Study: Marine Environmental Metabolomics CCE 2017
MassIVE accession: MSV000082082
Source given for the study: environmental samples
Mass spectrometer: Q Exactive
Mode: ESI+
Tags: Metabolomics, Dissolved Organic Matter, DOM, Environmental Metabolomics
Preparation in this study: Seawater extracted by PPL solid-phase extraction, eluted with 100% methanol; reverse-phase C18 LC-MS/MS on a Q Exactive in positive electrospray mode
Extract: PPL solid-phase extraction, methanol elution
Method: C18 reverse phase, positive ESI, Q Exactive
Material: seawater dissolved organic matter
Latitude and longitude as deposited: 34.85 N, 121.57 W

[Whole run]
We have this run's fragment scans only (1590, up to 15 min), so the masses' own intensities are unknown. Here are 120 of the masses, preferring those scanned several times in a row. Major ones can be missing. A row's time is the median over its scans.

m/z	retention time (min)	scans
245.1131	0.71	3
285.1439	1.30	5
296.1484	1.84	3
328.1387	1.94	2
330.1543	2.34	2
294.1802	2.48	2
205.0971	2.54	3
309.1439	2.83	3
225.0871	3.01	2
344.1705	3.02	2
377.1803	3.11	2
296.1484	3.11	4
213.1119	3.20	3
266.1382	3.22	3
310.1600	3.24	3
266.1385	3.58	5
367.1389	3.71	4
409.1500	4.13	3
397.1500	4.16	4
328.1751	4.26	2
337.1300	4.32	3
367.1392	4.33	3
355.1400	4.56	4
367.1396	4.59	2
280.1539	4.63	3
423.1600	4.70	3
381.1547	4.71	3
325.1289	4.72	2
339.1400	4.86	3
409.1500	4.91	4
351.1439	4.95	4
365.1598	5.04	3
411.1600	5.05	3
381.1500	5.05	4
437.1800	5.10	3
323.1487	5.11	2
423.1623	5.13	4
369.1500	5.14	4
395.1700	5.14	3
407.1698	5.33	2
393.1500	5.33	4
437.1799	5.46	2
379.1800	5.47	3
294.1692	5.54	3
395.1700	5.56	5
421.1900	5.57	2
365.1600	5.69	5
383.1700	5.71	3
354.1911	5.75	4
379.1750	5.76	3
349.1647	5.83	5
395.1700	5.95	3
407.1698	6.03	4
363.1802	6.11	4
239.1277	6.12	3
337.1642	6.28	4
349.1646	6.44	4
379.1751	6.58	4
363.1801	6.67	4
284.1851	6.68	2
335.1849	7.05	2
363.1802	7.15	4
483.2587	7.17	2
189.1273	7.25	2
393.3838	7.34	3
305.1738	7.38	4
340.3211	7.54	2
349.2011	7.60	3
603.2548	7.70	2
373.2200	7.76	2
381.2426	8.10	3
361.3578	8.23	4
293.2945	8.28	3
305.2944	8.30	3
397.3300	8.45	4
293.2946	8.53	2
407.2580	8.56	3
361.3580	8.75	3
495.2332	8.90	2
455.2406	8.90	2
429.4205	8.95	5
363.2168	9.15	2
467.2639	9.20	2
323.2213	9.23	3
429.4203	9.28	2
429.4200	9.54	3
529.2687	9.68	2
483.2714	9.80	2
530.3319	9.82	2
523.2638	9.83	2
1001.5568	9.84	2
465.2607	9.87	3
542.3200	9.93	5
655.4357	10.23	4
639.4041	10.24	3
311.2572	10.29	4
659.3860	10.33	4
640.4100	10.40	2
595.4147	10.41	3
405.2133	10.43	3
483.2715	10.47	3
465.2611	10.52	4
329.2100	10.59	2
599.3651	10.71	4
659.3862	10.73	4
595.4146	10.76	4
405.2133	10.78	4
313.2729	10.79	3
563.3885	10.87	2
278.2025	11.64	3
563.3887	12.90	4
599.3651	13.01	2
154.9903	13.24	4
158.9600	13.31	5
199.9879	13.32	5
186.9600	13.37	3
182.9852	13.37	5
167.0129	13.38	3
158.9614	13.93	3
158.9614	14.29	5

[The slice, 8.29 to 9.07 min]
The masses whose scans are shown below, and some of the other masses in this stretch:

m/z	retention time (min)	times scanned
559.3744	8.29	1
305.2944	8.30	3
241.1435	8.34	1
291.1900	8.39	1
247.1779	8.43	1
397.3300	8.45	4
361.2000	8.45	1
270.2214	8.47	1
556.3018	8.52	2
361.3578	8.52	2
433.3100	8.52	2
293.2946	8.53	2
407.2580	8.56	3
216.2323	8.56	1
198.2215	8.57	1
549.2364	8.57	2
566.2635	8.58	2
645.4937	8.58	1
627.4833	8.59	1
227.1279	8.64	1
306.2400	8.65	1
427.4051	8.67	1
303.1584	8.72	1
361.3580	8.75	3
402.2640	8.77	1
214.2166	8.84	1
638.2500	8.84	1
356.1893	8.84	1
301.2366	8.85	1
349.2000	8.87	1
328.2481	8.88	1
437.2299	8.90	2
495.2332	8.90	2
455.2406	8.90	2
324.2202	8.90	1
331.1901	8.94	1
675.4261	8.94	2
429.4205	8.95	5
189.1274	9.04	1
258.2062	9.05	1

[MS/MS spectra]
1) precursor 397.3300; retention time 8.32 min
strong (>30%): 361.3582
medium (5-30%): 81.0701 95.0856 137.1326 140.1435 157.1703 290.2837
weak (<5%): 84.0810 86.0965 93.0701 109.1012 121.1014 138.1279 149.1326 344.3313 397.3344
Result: Fragments with one fitting formula: 157.1703 C9H21N2+, 140.1435 C9H18N+, 137.1326 C10H17+, 95.0856 C7H11+, 81.0701 C6H9+.

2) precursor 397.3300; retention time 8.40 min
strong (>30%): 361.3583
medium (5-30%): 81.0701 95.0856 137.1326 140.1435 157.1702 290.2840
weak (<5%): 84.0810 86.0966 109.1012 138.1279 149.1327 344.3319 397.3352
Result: Fragments with one fitting formula: 157.1702 C9H21N2+, 140.1435 C9H18N+, 137.1326 C10H17+, 95.0856 C7H11+, 81.0701 C6H9+.

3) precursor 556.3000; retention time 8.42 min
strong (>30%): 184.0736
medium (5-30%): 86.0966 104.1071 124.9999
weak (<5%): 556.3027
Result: Peaks explained: 184.0736 C5H15NO4P+, 124.9999 C2H6O4P+, 104.1071 C5H14NO+, 86.0966 C5H12N+. Ion formula C28H47NO8P+; adduct and structure open.

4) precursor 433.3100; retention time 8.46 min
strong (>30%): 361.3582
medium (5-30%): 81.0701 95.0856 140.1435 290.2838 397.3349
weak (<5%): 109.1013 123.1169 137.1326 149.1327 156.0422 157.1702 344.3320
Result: Fragments with one fitting formula: 140.1435 C9H18N+, 95.0856 C7H11+, 81.0701 C6H9+.

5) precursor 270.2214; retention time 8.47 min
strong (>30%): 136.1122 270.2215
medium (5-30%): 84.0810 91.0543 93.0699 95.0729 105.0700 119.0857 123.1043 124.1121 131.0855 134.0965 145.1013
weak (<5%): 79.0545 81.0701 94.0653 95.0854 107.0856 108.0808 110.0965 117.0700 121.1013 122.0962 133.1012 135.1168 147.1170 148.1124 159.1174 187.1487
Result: Fragments: 136.1122 C9H14N+, 93.0699 C7H9+. Ion formula C19H28N+; adduct and structure open.

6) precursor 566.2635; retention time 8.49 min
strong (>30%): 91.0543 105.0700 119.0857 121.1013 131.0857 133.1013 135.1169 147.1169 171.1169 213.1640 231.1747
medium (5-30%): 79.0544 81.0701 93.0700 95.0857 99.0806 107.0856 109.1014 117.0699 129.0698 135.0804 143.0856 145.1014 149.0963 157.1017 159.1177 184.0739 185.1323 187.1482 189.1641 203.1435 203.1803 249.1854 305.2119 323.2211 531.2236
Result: Peaks explained: 231.1747 C16H23O+, 213.1640 C16H21+, 147.1169 C11H15+, 131.0857 C10H11+, 121.1013 C9H13+, 91.0543 C7H7+. Tentatively the lipid SQMG 16:4 (C25H40O11S, [M+NH4]+).

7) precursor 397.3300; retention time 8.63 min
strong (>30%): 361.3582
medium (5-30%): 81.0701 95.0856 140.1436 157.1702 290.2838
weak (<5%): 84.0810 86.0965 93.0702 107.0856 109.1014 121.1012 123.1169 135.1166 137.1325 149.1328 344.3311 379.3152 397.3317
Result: Fragments with one fitting formula: 157.1702 C9H21N2+, 140.1436 C9H18N+, 95.0856 C7H11+, 81.0701 C6H9+.

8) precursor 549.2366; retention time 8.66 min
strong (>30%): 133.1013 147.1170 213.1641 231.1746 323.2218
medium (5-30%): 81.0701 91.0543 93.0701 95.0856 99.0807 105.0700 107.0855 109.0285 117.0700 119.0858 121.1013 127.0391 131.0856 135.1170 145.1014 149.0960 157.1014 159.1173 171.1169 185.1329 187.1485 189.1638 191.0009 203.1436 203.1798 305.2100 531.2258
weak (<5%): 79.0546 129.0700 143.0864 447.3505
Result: Elutes with scan 6, and together they fit one molecule, C25H40O11S, as [M+NH4]+ there and [M+H]+ here. Peaks explained: 323.2218 C19H31O4+, 231.1746 C16H23O+, 213.1641 C16H21+. Tentatively the lipid SQMG 16:4 (C25H40O11S, [M+H]+).

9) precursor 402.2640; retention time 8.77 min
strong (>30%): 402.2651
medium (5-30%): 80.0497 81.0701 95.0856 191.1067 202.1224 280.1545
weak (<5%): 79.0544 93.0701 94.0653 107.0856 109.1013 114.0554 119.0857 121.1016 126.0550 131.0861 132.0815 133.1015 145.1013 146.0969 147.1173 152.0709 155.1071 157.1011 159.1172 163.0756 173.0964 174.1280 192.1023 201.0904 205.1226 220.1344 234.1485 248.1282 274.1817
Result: Fragments: 280.1545 C15H22NO4+, 202.1224 C13H16NO+, 191.1067 C12H15O2+, 95.0856 C7H11+, 81.0701 C6H9+, 80.0497 C5H6N+. Ion C24H36NO4+, likely [M+H]+ of C24H35NO4; structure open.

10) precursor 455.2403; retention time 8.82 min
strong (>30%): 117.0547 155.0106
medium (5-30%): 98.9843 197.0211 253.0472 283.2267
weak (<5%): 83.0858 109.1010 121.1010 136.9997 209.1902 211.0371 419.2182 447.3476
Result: Assigned product ions: 155.0106 C3H8O5P+, 117.0547 C5H9O3+. Probably LPG 14:1, C20H39O9P, as [M+H]+.

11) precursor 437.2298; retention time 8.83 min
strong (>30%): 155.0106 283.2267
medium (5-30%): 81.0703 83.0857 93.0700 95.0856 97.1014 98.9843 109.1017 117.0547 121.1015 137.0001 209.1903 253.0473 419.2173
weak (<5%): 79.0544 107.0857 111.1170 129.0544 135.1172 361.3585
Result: Assigned product ions: 283.2267 C17H31O3+, 155.0106 C3H8O5P+, 117.0547 C5H9O3+. Tentative composition C20H38O8P+.

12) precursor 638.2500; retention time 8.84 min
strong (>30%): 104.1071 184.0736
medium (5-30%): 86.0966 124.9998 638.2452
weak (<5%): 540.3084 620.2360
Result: Fragments with one fitting formula: 104.1071 C5H14NO+, 86.0966 C5H12N+. Commonly read as 104.1071 (choline), though other structures fit.

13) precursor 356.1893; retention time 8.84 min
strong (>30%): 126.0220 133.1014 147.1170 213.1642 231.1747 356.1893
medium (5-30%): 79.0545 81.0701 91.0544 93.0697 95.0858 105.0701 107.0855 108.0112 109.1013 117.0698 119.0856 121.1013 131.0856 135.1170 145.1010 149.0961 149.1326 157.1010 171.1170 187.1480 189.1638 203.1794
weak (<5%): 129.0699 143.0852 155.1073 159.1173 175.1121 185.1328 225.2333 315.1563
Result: Assigned ions: 231.1747 C16H23O+, 213.1642 C16H21+, 126.0220 C2H8NO3S+. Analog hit: FA 20:4 amide of taurine | [M+H]+ | delta -56.0626 | -C4H8. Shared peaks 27, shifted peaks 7. Ion C18H30NO4S+, neutral C18H29NO4S. Suggests C4H8 fewer (shorter chain). The scaffold is a hypothesis.

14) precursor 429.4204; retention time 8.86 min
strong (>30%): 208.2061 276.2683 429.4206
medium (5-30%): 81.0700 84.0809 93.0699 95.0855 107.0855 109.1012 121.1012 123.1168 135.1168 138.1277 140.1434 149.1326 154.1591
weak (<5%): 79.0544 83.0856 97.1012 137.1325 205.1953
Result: Peaks explained: 276.2683 C19H34N+, 208.2061 C14H26N+, 81.0700 C6H9+. [M+H]+ of C29H52N2; a weak lead is CC(C)=CCNCCCCN(CC=C(C)C)CC1C(C)=CCC2C(C)(C)CCCC12C or something close to it.
Structure candidates for C29H52N2 [M+H]+, most likely first: 0.19 CC(C)=CCNCCCCN(CC=C(C)C)CC1C(C)=CCC2C(C)(C)CCCC12C; 0.10 CC(C)=CCCC(C)=CCCC(C)=CCNCCCCNCC=C(C)CCC=C(C)C (in silico); 0.71 something else

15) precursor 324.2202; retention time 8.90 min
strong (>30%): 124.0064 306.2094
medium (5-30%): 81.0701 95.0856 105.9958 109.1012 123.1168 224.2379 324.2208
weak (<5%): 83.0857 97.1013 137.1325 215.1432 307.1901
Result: Ion C15H34NO4S+, likely [M+H]+ of C15H33NO4S; structure open. Class: Organic sulfonic acids and derivatives.
Structure candidates for C15H33NO4S [M+H]+, most likely first: 0.13 CCCCCCCCCCCCC(O)C(N)CS(=O)(=O)O (in silico); 0.03 CC(C)CCCCCCCCCC(O)C(N)CS(=O)(=O)O (in silico); 0.84 something else

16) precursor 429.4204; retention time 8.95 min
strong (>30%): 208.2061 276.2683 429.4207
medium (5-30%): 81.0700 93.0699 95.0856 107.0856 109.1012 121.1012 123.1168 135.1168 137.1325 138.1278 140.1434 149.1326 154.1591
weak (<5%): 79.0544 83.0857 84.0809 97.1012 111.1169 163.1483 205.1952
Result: [M+H]+ of C29H52N2; a weak lead is CC(C)=CCNCCCCN(CC=C(C)C)CC1C(C)=CCC2C(C)(C)CCCC12C or something close to it.
Structure candidates for C29H52N2 [M+H]+, most likely first: 0.19 CC(C)=CCNCCCCN(CC=C(C)C)CC1C(C)=CCC2C(C)(C)CCCC12C; 0.10 CC(C)=CCCC(C)=CCCC(C)=CCNCCCCNCC=C(C)CCC=C(C)C (in silico); 0.71 something else

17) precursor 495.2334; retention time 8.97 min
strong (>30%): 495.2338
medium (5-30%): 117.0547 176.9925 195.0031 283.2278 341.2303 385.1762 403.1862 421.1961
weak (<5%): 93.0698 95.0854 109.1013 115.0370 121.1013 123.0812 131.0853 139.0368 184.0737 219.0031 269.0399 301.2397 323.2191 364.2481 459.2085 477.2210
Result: Tentatively the lipid LPG 14:0;O (C20H41O10P, [M+Na]+). This scan alone may not settle the call.

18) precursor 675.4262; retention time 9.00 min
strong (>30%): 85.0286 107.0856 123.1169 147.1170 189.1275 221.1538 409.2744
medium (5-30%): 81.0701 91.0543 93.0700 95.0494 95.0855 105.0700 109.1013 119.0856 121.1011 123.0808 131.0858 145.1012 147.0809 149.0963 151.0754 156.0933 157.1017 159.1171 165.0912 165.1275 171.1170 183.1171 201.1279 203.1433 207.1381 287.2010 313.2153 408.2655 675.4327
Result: Tentative formulas, best first: C42H59O7+ 0.38. Fragments with one fitting formula: 147.1170 C11H15+, 123.1169 C9H15+, 119.0856 C9H11+, 107.0856 C8H11+, 85.0286 C4H5O2+.

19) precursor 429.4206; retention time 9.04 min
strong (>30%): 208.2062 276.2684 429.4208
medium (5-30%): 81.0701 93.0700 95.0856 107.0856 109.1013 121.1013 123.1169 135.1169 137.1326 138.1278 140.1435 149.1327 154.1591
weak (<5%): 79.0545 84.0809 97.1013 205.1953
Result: Peaks explained: 276.2684 C19H34N+, 208.2062 C14H26N+, 140.1435 C9H18N+, 109.1013 C8H13+, 95.0856 C7H11+, 81.0701 C6H9+. [M+H]+ of C29H52N2; a weak lead is CC(C)=CCNCCCCN(CC=C(C)C)CC1C(C)=CCC2C(C)(C)CCCC12C or something close to it.
Structure candidates for C29H52N2 [M+H]+, most likely first: 0.19 CC(C)=CCNCCCCN(CC=C(C)C)CC1C(C)=CCC2C(C)(C)CCCC12C; 0.10 CC(C)=CCCC(C)=CCCC(C)=CCNCCCCNCC=C(C)CCC=C(C)C (in silico); 0.71 something else

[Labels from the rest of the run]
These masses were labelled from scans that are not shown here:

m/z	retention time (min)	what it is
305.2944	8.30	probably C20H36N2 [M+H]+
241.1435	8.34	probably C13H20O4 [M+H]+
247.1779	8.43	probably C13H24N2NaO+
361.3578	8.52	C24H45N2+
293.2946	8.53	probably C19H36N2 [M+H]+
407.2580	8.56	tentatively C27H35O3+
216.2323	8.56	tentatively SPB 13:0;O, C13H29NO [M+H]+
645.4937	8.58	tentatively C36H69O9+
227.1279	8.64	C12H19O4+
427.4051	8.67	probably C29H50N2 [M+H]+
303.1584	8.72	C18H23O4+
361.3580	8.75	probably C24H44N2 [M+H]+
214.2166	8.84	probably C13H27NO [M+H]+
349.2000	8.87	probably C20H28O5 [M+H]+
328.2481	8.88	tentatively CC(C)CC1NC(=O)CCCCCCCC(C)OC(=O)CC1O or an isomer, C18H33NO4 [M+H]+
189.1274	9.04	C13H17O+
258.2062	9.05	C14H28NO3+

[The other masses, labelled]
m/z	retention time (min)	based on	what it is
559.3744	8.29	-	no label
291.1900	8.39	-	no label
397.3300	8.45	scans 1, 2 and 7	no label
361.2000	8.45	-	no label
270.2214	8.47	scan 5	C19H28N+
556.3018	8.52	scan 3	C28H47NO8P+
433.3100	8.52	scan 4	no label
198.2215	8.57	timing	probably [M+H-H2O]+ of the molecule that gives 216.2323 (tentatively SPB 13:0;O)
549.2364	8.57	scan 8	tentatively SQMG 16:4, C25H40O11S [M+H]+
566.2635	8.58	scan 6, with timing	probably [M+NH4]+ of the molecule that gives 549.2364 (tentatively SQMG 16:4)
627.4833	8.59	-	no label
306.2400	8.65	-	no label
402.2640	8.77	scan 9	probably C24H35NO4 [M+H]+
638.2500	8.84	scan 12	no label
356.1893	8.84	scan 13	probably C18H29NO4S [M+H]+
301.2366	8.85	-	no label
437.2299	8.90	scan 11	tentatively C20H38O8P+
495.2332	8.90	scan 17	tentatively LPG 14:0;O, C20H41O10P [M+Na]+
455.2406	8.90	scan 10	likely LPG 14:1, C20H39O9P [M+H]+
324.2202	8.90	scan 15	probably C15H33NO4S [M+H]+
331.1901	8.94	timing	probably [M+H-H2O]+ of the molecule that gives 349.2000 (C20H28O5)
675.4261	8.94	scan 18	no label
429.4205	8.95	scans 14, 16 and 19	tentatively CC(C)=CCNCCCCN(CC=C(C)C)CC1C(C)=CCC2C(C)(C)CCCC12C or an isomer, C29H52N2 [M+H]+

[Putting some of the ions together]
- At 8.56 min, 2 masses probably come from one molecule, tentatively SPB 13:0;O (C13H29NO): 216.2323 [M+H]+ and 198.2215 [M+H-H2O]+.
- At 8.57 min, 2 masses probably come from one molecule, tentatively SQMG 16:4 (C25H40O11S): 549.2364 [M+H]+ and 566.2635 [M+NH4]+.
- At 8.87 min, 2 masses probably come from one molecule, C20H28O5: 349.2000 [M+H]+ and 331.1901 [M+H-H2O]+.